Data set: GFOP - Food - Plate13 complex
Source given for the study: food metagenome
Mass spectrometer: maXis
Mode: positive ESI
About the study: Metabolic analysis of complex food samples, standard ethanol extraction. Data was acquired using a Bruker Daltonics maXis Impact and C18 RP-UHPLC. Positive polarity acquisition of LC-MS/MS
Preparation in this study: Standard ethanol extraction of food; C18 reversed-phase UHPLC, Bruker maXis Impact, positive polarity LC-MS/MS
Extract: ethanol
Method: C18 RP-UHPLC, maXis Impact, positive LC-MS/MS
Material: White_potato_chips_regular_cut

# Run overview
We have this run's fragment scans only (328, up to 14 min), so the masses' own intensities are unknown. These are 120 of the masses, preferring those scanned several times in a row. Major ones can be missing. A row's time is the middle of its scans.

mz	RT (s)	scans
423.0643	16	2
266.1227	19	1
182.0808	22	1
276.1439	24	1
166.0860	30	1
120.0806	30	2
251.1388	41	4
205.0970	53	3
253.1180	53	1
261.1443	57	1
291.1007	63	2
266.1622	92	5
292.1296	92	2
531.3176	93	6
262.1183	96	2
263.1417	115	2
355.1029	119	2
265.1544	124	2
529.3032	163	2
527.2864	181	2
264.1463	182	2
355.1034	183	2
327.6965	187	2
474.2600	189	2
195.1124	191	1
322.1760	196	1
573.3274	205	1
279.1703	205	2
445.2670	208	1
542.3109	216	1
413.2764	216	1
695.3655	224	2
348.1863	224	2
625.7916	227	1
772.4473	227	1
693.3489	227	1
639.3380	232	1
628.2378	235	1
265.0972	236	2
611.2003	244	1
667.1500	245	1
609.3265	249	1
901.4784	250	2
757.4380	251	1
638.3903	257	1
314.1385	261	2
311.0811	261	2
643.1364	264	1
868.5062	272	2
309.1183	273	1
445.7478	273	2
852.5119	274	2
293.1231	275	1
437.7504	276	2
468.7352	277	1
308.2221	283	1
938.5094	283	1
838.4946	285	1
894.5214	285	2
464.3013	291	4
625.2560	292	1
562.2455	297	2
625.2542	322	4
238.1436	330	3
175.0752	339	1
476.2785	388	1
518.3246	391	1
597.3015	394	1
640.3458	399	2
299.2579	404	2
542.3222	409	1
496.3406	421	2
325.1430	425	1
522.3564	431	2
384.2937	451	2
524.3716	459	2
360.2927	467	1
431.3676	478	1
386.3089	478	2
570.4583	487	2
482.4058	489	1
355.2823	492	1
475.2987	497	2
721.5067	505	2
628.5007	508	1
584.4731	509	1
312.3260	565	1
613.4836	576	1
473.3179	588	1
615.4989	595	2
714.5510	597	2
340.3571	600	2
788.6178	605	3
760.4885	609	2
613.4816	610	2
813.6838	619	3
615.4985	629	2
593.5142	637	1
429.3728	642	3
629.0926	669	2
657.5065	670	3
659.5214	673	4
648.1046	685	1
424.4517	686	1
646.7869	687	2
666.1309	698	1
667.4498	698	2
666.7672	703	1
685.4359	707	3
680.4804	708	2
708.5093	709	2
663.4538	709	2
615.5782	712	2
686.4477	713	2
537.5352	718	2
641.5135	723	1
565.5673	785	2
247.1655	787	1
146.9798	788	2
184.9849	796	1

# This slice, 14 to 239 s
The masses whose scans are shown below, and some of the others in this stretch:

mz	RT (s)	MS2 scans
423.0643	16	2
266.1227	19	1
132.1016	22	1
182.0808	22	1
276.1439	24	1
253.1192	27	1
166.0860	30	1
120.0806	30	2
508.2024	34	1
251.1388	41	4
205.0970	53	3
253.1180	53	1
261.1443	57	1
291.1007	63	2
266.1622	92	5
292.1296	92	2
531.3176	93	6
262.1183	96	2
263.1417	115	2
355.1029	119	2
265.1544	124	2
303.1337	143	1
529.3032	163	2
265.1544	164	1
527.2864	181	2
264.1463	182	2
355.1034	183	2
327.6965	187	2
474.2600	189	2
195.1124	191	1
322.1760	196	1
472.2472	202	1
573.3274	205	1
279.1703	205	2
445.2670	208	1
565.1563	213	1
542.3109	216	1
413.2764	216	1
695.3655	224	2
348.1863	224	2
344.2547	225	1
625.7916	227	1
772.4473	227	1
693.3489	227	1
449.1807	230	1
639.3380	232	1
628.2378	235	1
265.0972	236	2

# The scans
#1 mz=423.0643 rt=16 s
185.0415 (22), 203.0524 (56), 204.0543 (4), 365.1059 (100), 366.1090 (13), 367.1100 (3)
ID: Formula candidates: C14H21ClNaO11+ 0.14. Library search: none.

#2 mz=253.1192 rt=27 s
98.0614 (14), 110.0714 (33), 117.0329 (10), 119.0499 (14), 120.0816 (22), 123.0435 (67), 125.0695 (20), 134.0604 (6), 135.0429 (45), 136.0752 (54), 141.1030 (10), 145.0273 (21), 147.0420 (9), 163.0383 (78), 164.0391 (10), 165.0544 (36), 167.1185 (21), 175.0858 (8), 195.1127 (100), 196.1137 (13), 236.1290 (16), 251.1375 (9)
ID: Ion C12H17N2O4+, likely [M+H]+ of C12H16N2O4; structure open. A better scan would help confirm this. (p = 0.83).
Annotated peaks: m/z 117.0329 C8H5O+ (C4H12N2O3 lost); m/z 119.0499 C8H7O+ (C4H10N2O3 lost); m/z 120.0816 C8H10N+ (C4H7NO4 lost); m/z 123.0435 C7H7O2+ (C5H10N2O2 lost); m/z 134.0604 C8H8NO+ (C4H9NO3 lost); m/z 135.0429 C8H7O2+ (C4H10N2O2 lost); m/z 136.0752 C8H10NO+ (C4H7NO3 lost); m/z 141.1030 C7H13N2O+ (C5H4O3 lost); m/z 145.0273 C9H5O2+; m/z 163.0383 C9H7O3+ (C3H10N2O lost); m/z 165.0544 C9H9O3+ (C3H8N2O lost); m/z 167.1185 C9H15N2O+ (C3H2O3 lost); m/z 175.0858 C10H11N2O+ (C2H6O3 lost); m/z 195.1127 C10H15N2O2+ (C2H2O2 lost)

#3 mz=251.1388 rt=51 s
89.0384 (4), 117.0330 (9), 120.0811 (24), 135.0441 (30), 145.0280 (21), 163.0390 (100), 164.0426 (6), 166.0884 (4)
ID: [M+H]+ of C13H18N2O3, probably Caffeoyl putrescin, NCCCCNC(=O)C=Cc1ccc(O)c(O)c1. (p = 0.87).
Ranked candidates for C13H18N2O3 [M+H]+: 0.87 Caffeoyl putrescin, NCCCCNC(=O)C=Cc1ccc(O)c(O)c1; 0.13 not listed
Annotated peaks: m/z 89.0384 C7H5+ (C6H14N2O3 lost); m/z 117.0330 C8H5O+ (C5H14N2O2 lost); m/z 120.0811 C8H10N+ (C5H9NO3 lost); m/z 135.0441 C8H7O2+ (C5H12N2O lost); m/z 163.0390 C9H7O3+ caffeoyl acylium

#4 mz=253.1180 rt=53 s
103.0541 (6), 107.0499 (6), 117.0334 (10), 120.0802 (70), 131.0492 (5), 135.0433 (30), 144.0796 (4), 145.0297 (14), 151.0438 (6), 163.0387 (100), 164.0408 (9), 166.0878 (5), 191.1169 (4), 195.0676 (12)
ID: Likely Ser-phe, NC(CO)C(=O)NC(Cc1ccccc1)C(=O)O or a close isomer (C12H16N2O4, [M+H]+). (p = 0.81). Likely class: Carboxylic acids and derivatives.
Ranked candidates for C12H16N2O4 [M+H]+: 0.44 Ser-phe, NC(CO)C(=O)NC(Cc1ccccc1)C(=O)O; 0.56 not listed
Annotated peaks: m/z 103.0541 C8H7+ (C4H10N2O4 lost); m/z 107.0499 C7H7O+ (C5H10N2O3 lost); m/z 117.0334 C8H5O+ (C4H12N2O3 lost); m/z 120.0802 C8H10N+ (C4H7NO4 lost); m/z 131.0492 C9H7O+ (C3H10N2O3 lost); m/z 135.0433 C8H7O2+ (C4H10N2O2 lost); m/z 144.0796 C10H10N+ (C2H7NO4 lost); m/z 163.0387 C9H7O3+ (C3H10N2O lost); m/z 191.1169 C11H15N2O+ (CH2O3 lost)

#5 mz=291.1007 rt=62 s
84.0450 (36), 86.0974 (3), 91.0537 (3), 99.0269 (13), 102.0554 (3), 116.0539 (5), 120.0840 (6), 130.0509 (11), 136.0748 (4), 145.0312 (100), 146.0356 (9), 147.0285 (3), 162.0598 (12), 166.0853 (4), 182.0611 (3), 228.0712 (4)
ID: [M+H]+ of C11H18N2O5S; best candidate, uncertain: CC=CSCC(NC(=O)CCC(N)C(=O)O)C(=O)O. (p = 0.63). Likely class: Carboxylic acids and derivatives.
Ranked candidates for C11H18N2O5S [M+H]+: 0.63 CC=CSCC(NC(=O)CCC(N)C(=O)O)C(=O)O; 0.37 not listed
Annotated peaks: m/z 84.0450 C4H6NO+; m/z 99.0269 C5H7S+ (C6H12N2O5 lost); m/z 120.0840 C5H14NS+ (C6H5NO5 lost); m/z 136.0748 C8H10NO+ (C3H9NO4S lost); m/z 145.0312 C6H9O2S+ (C5H10N2O3 lost); m/z 166.0853 C9H12NO2+ (C2H7NO3S lost)

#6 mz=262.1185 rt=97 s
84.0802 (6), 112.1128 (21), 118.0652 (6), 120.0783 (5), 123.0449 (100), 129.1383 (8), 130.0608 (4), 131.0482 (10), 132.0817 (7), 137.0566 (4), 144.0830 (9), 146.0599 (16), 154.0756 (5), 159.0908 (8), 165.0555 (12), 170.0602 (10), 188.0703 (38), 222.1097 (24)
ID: Ion C13H16N3O3+, likely [M+H]+ of C13H15N3O3; structure open. (p = 0.84).
Ranked candidates for C13H15N3O3 [M+H]+: 0.48 Glycyl-tryptophan, NCC(=O)NC(Cc1c[nH]c2ccccc12)C(=O)O; 0.52 not listed
Annotated peaks: m/z 84.0802 C5H10N+ (C8H6N2O3 lost); m/z 118.0652 C8H8N+ (C5H8N2O3 lost); m/z 123.0449 C7H7O2+ (C6H9N3O lost); m/z 130.0608 C4H8N3O2+ (C9H8O lost); m/z 131.0482 C9H7O+ (C4H9N3O2 lost); m/z 146.0599 C9H8NO+ (C4H8N2O2 lost); m/z 159.0908 C10H11N2+ (C3H5NO3 lost); m/z 170.0602 C11H8NO+ (C2H8N2O2 lost); m/z 188.0703 C11H10NO2+ (C2H6N2O lost)

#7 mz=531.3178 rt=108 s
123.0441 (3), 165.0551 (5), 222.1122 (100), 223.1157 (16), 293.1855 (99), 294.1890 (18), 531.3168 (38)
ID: [M+H]+ of C28H42N4O6, probably Kukoamine A, O=C(CCc1ccc(O)c(O)c1)NCCCNCCCCNCCCNC(=O)CCc1ccc(O)c(O)c1. (p = 0.80).
Ranked candidates for C28H42N4O6 [M+H]+: 0.80 Kukoamine A, O=C(CCc1ccc(O)c(O)c1)NCCCNCCCCNCCCNC(=O)CCc1ccc(O)c(O)c1; 0.14 Kukoamine B, NCCCN(CCCCNCCCNC(=O)CCc1ccc(O)c(O)c1)C(=O)CCc1ccc(O)c(O)c1; 0.06 not listed
Annotated peaks: m/z 165.0551 C9H9O3+; m/z 222.1122 C12H16NO3+; m/z 293.1855 C16H25N2O3+; m/z 531.3168 C28H43N4O6+ (precursor)

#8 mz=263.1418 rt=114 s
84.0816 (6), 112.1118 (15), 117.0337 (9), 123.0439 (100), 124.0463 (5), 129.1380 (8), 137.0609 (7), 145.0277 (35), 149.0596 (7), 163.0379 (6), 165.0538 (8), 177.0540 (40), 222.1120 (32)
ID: Small ions: 129.1380 C7H17N2+, 112.1118 C7H14N+. Formula: undetermined. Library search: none.

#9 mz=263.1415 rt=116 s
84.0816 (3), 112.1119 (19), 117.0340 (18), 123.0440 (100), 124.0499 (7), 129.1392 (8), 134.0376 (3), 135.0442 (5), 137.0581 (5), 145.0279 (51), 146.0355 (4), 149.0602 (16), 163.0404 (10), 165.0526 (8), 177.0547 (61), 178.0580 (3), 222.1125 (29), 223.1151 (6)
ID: Small ions: 129.1392 C7H17N2+, 112.1119 C7H14N+. Formula: undetermined. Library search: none.

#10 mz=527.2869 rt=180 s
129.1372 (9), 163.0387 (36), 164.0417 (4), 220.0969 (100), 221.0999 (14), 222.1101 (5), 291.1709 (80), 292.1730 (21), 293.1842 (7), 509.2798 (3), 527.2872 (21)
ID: [M+H]+ of C28H38N4O6; best candidate, uncertain: O=C(C=Cc1ccc(O)c(O)c1)NCCCNCCCCNCCCNC(=O)C=Cc1ccc(O)c(O)c1. (p = 0.64). Likely class: Cinnamic acids and derivatives.
Ranked candidates for C28H38N4O6 [M+H]+: 0.64 O=C(C=Cc1ccc(O)c(O)c1)NCCCNCCCCNCCCNC(=O)C=Cc1ccc(O)c(O)c1; 0.04 NCCCNCCCCN(CCCNC(=O)C=Cc1ccc(O)c(O)c1)C(=O)C=Cc1ccc(O)c(O)c1; 0.04 NCCCN(CCCCN(CCCN)C(=O)C=Cc1ccc(O)c(O)c1)C(=O)C=Cc1ccc(O)c(O)c1; 0.28 not listed
Annotated peaks: m/z 163.0387 C9H7O3+; m/z 220.0969 C12H14NO3+; m/z 291.1709 C16H23N2O3+; m/z 293.1842 C16H25N2O3+; m/z 527.2872 C28H39N4O6+ (precursor)

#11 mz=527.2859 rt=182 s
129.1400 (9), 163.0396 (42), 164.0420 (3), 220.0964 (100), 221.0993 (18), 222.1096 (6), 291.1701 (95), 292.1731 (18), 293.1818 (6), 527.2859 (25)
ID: [M+H]+ of C28H38N4O6; best candidate, uncertain: O=C(C=Cc1ccc(O)c(O)c1)NCCCNCCCCNCCCNC(=O)C=Cc1ccc(O)c(O)c1. (p = 0.64).
Ranked candidates for C28H38N4O6 [M+H]+: 0.64 O=C(C=Cc1ccc(O)c(O)c1)NCCCNCCCCNCCCNC(=O)C=Cc1ccc(O)c(O)c1; 0.04 NCCCNCCCCN(CCCNC(=O)C=Cc1ccc(O)c(O)c1)C(=O)C=Cc1ccc(O)c(O)c1; 0.04 NCCCN(CCCCN(CCCN)C(=O)C=Cc1ccc(O)c(O)c1)C(=O)C=Cc1ccc(O)c(O)c1; 0.28 not listed
Annotated peaks: m/z 163.0396 C9H7O3+; m/z 220.0964 C12H14NO3+; m/z 291.1701 C16H23N2O3+; m/z 293.1818 C11H25N4O5+; m/z 527.2859 C28H39N4O6+ (precursor)

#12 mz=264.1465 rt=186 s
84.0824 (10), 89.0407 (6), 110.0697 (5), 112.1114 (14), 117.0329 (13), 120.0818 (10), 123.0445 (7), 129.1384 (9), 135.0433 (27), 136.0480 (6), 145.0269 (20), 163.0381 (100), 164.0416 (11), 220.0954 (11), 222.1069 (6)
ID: Precursor loses C6H12O6 to 84.0824. Small ions: 129.1384 C7H17N2+, 112.1114 C7H14N+. Formula: undetermined. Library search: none.

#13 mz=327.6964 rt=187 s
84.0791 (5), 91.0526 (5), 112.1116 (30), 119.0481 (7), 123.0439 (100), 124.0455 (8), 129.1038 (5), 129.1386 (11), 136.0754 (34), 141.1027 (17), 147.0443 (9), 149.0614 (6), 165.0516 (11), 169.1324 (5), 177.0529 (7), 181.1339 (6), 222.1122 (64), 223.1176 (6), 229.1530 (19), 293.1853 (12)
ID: Small ions: 112.1116 C7H14N+. Formula: undetermined. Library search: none.

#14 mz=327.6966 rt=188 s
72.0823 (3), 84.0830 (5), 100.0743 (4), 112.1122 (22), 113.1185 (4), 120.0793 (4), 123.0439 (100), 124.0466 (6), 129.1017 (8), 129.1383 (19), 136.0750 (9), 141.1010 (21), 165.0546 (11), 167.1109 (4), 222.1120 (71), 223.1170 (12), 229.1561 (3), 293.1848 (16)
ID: Small ions: 112.1122 C7H14N+. Formula: undetermined. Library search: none.

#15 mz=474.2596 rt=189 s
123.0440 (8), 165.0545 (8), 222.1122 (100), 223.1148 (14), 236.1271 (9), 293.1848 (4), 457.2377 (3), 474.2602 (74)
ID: [M+H]+ of C25H35N3O6, probably Di-dihydrocaffeoyl spermidine, O=C(CCc1ccc(O)c(O)c1)NCCCCNCCCNC(=O)CCc1ccc(O)c(O)c1. (p = 0.80). Likely class: Phenols.
Ranked candidates for C25H35N3O6 [M+H]+: 0.80 Di-dihydrocaffeoyl spermidine, O=C(CCc1ccc(O)c(O)c1)NCCCCNCCCNC(=O)CCc1ccc(O)c(O)c1; 0.06 NCCCCN(CCCNC(=O)CCc1ccc(O)c(O)c1)C(=O)CCc1ccc(O)c(O)c1; 0.03 NCCCNCCCCN(C(=O)CCc1ccc(O)c(O)c1)C(=O)CCc1ccc(O)c(O)c1; 0.03 NCCCN(CCCCNC(=O)CCc1ccc(O)c(O)c1)C(=O)CCc1ccc(O)c(O)c1; 0.08 not listed
Annotated peaks: m/z 123.0440 C7H7O2+; m/z 165.0545 C9H9O3+; m/z 222.1122 C12H16NO3+; m/z 236.1271 C13H18NO3+; m/z 293.1848 C16H25N2O3+ (C9H11NO3 lost); m/z 474.2602 C25H36N3O6+ (precursor)

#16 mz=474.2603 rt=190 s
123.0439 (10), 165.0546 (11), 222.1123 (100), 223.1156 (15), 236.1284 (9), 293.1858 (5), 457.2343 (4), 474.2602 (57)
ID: [M+H]+ of C25H35N3O6, probably Di-dihydrocaffeoyl spermidine, O=C(CCc1ccc(O)c(O)c1)NCCCCNCCCNC(=O)CCc1ccc(O)c(O)c1. (p = 0.80). Likely class: Phenols.
Ranked candidates for C25H35N3O6 [M+H]+: 0.80 Di-dihydrocaffeoyl spermidine, O=C(CCc1ccc(O)c(O)c1)NCCCCNCCCNC(=O)CCc1ccc(O)c(O)c1; 0.06 NCCCCN(CCCNC(=O)CCc1ccc(O)c(O)c1)C(=O)CCc1ccc(O)c(O)c1; 0.03 NCCCNCCCCN(C(=O)CCc1ccc(O)c(O)c1)C(=O)CCc1ccc(O)c(O)c1; 0.03 NCCCN(CCCCNC(=O)CCc1ccc(O)c(O)c1)C(=O)CCc1ccc(O)c(O)c1; 0.08 not listed
Annotated peaks: m/z 123.0439 C7H7O2+; m/z 165.0546 C9H9O3+; m/z 222.1123 C12H16NO3+; m/z 236.1284 C13H18NO3+; m/z 293.1858 C16H25N2O3+ (C9H11NO3 lost); m/z 474.2602 C25H36N3O6+ (precursor)

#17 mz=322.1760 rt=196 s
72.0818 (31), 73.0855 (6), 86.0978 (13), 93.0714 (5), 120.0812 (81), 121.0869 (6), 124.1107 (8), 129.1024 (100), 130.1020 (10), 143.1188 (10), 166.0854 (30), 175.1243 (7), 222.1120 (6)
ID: Best ion formula, uncertain: C16H24N3O4+. The call may need more than this one scan. (p = 0.70).
Annotated peaks: m/z 120.0812 C8H10N+; m/z 129.1024 C6H13N2O+ (C10H11NO3 lost); m/z 166.0854 C9H12NO2+ (C7H12N2O2 lost); m/z 222.1120 C12H16NO3+ (C4H8N2O lost)

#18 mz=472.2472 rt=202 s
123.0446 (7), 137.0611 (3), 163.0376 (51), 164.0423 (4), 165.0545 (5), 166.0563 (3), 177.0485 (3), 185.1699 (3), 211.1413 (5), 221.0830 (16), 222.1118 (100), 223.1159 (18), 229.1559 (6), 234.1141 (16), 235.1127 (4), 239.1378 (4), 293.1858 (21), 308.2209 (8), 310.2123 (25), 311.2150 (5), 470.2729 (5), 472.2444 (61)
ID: [M+H]+ of C25H33N3O6; best candidate, uncertain: O=C(C=Cc1ccc(O)c(O)c1)NCCCCNCCCNC(=O)CCc1ccc(O)c(O)c1. (p = 0.59).
Ranked candidates for C25H33N3O6 [M+H]+: 0.59 O=C(C=Cc1ccc(O)c(O)c1)NCCCCNCCCNC(=O)CCc1ccc(O)c(O)c1; 0.41 not listed
Annotated peaks: m/z 123.0446 C7H7O2+; m/z 163.0376 C7H5N3O2+•; m/z 165.0545 C9H9O3+; m/z 221.0830 C15H11NO+•; m/z 222.1118 C12H16NO3+; m/z 234.1141 C16H14N2+•; m/z 235.1127 C17H15O+; m/z 293.1858 C16H25N2O3+ (C9H9NO3 lost); m/z 308.2209 C18H30NO3+ (C7H4N2O3 lost); m/z 310.2123 C16H28N3O3+ (C9H6O3 lost); m/z 472.2444 C25H34N3O6+ (precursor)

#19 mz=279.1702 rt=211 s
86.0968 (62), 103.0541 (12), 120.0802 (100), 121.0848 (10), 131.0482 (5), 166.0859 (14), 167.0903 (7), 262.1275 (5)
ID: [M+H]+ of C15H22N2O3; a weak lead is H-Phe-Leu-OH, CC(C)CC(NC(=O)C(N)Cc1ccccc1)C(=O)O or something close to it. (p = 0.54).
Annotated peaks: m/z 86.0968 C5H12N+ (C10H11NO3 lost); m/z 103.0541 C8H7+ (C7H16N2O3 lost); m/z 120.0802 C8H10N+ (C7H13NO3 lost); m/z 131.0482 C9H7O+ (C6H16N2O2 lost); m/z 166.0859 C9H12NO2+ (C6H11NO lost)

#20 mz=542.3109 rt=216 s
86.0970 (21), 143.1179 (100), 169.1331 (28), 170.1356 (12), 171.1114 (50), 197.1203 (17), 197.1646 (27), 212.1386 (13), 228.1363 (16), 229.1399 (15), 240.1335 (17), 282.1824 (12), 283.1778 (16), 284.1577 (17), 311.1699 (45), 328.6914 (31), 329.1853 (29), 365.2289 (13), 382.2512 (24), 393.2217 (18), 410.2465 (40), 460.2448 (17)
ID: Small ions: 143.1179 C7H15N2O+, 86.0970 C5H12N+. Possible markers: 86.0970 (leucine or isoleucine immonium). Formula: undetermined. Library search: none.

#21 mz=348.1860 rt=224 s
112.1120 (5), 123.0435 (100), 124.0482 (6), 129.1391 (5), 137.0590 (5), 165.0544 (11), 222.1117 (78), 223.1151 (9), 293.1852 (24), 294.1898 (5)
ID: Small ions: 129.1391 C7H17N2+, 112.1120 C7H14N+. Formula: undetermined. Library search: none.

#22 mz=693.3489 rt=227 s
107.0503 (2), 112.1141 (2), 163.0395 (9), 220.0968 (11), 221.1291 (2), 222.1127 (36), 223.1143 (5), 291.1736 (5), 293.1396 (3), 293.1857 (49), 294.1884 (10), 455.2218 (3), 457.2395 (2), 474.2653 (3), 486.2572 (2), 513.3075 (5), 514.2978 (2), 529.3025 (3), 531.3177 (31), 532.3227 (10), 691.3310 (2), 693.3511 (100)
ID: [M+H]+ of C37H48N4O9, probably O=C(C=Cc1ccc(O)c(O)c1)NCCCN(CCCCNCCCNC(=O)CCc1ccc(O)c(O)c1)C(=O)CCc1ccc(O)c(O)c1. (p = 0.73). Likely class: Phenols.
Ranked candidates for C37H48N4O9 [M+H]+: 0.73 O=C(C=Cc1ccc(O)c(O)c1)NCCCN(CCCCNCCCNC(=O)CCc1ccc(O)c(O)c1)C(=O)CCc1ccc(O)c(O)c1; 0.27 not listed
Annotated peaks: m/z 163.0395 C9H7O3+ caffeoyl acylium; m/z 220.0968 C12H14NO3+; m/z 222.1127 C12H16NO3+; m/z 291.1736 C21H23O+; m/z 293.1857 C16H25N2O3+; m/z 455.2218 C30H31O4+; m/z 474.2653 C30H36NO4+; m/z 529.3025 C28H41N4O6+ (C9H8O3 lost); m/z 531.3177 C28H43N4O6+ (C9H6O3 lost); m/z 693.3511 C37H49N4O9+ (precursor)

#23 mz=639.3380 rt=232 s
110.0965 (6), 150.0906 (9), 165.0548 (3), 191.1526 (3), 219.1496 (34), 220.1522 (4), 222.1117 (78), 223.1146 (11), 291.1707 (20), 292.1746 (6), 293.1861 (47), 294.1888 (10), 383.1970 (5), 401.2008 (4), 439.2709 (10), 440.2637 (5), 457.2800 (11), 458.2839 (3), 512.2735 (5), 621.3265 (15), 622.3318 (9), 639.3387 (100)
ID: Best ion formula, uncertain: C34H47N4O8+. (p = 0.56).
Annotated peaks: m/z 110.0965 C7H12N+; m/z 150.0906 C9H12NO+; m/z 219.1496 C13H19N2O+; m/z 222.1117 C12H16NO3+; m/z 291.1707 C16H23N2O3+; m/z 293.1861 C16H25N2O3+; m/z 383.1970 C22H27N2O4+; m/z 401.2008 C17H29N4O7+; m/z 440.2637 C23H38NO7+ (C11H9N3O lost); m/z 512.2735 C28H38N3O6+ (C6H9NO2 lost); m/z 621.3265 C34H45N4O7+ (H2O lost); m/z 639.3387 C34H47N4O8+ (precursor)

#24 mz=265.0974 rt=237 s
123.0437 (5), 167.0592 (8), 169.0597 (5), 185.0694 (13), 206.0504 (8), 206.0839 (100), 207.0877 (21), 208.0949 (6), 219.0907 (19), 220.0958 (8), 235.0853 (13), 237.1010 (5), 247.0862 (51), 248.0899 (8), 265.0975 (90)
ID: [M+H]+ of C16H12N2O2, probably Perlolyrine, OCc1ccc(-c2nccc3c2[nH]c2ccccc23)o1. (p = 0.74).
Ranked candidates for C16H12N2O2 [M+H]+: 0.74 Perlolyrine, OCc1ccc(-c2nccc3c2[nH]c2ccccc23)o1; 0.26 not listed
Annotated peaks: m/z 123.0437 C7H7O2+ (C9H6N2 lost); m/z 167.0592 C11H7N2+ (C5H6O2 lost); m/z 206.0839 C14H10N2+•; m/z 219.0907 C15H11N2+ (CH2O2 lost); m/z 235.0853 C15H11N2O+ (CH2O lost); m/z 237.1010 C15H13N2O+ (CO lost); m/z 247.0862 C16H11N2O+ (H2O lost); m/z 265.0975 C16H13N2O2+ (precursor)

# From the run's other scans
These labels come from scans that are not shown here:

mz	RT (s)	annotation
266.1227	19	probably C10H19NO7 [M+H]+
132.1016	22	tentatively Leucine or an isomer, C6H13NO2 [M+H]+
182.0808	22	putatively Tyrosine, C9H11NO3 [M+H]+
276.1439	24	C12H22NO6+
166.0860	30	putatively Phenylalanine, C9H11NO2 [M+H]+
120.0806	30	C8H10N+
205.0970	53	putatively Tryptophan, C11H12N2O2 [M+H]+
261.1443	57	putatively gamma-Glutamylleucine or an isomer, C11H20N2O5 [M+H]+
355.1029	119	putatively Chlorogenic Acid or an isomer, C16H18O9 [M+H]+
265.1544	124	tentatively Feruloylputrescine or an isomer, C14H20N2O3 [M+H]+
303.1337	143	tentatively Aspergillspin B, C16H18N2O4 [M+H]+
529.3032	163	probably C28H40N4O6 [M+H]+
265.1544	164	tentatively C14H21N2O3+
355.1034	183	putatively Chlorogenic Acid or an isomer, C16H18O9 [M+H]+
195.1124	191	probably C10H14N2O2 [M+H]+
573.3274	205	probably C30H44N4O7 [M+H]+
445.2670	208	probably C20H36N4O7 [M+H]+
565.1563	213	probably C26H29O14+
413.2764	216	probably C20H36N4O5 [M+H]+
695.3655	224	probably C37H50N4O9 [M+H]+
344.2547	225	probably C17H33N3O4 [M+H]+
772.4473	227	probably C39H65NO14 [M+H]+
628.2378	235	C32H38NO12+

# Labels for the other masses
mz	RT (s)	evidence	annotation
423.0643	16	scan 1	unknown
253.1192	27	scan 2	probably C12H16N2O4 [M+H]+
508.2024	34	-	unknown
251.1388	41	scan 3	likely Caffeoyl putrescin, C13H18N2O3 [M+H]+
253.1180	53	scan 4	likely Ser-phe or an isomer, C12H16N2O4 [M+H]+
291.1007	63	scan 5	tentatively CC=CSCC(NC(=O)CCC(N)C(=O)O)C(=O)O, C11H18N2O5S [M+H]+
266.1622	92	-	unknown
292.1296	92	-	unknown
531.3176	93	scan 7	likely Kukoamine A, C28H42N4O6 [M+H]+
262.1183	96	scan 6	probably C13H15N3O3 [M+H]+
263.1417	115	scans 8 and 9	unknown
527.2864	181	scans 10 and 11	tentatively O=C(C=Cc1ccc(O)c(O)c1)NCCCNCCCCNCCCNC(=O)C=Cc1ccc(O)c(O)c1, C28H38N4O6 [M+H]+
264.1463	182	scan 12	unknown
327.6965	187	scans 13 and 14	unknown
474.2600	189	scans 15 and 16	likely Di-dihydrocaffeoyl spermidine, C25H35N3O6 [M+H]+
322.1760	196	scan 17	tentatively C16H24N3O4+
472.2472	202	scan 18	tentatively O=C(C=Cc1ccc(O)c(O)c1)NCCCCNCCCNC(=O)CCc1ccc(O)c(O)c1, C25H33N3O6 [M+H]+
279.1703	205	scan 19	tentatively H-Phe-Leu-OH or an isomer, C15H22N2O3 [M+H]+
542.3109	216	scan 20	unknown
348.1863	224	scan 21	unknown
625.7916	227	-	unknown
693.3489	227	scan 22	likely O=C(C=Cc1ccc(O)c(O)c1)NCCCN(CCCCNCCCNC(=O)CCc1ccc(O)c(O)c1)C(=O)CCc1ccc(O)c(O)c1, C37H48N4O9 [M+H]+
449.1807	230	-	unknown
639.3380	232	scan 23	tentatively C34H47N4O8+
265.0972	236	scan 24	likely Perlolyrine, C16H12N2O2 [M+H]+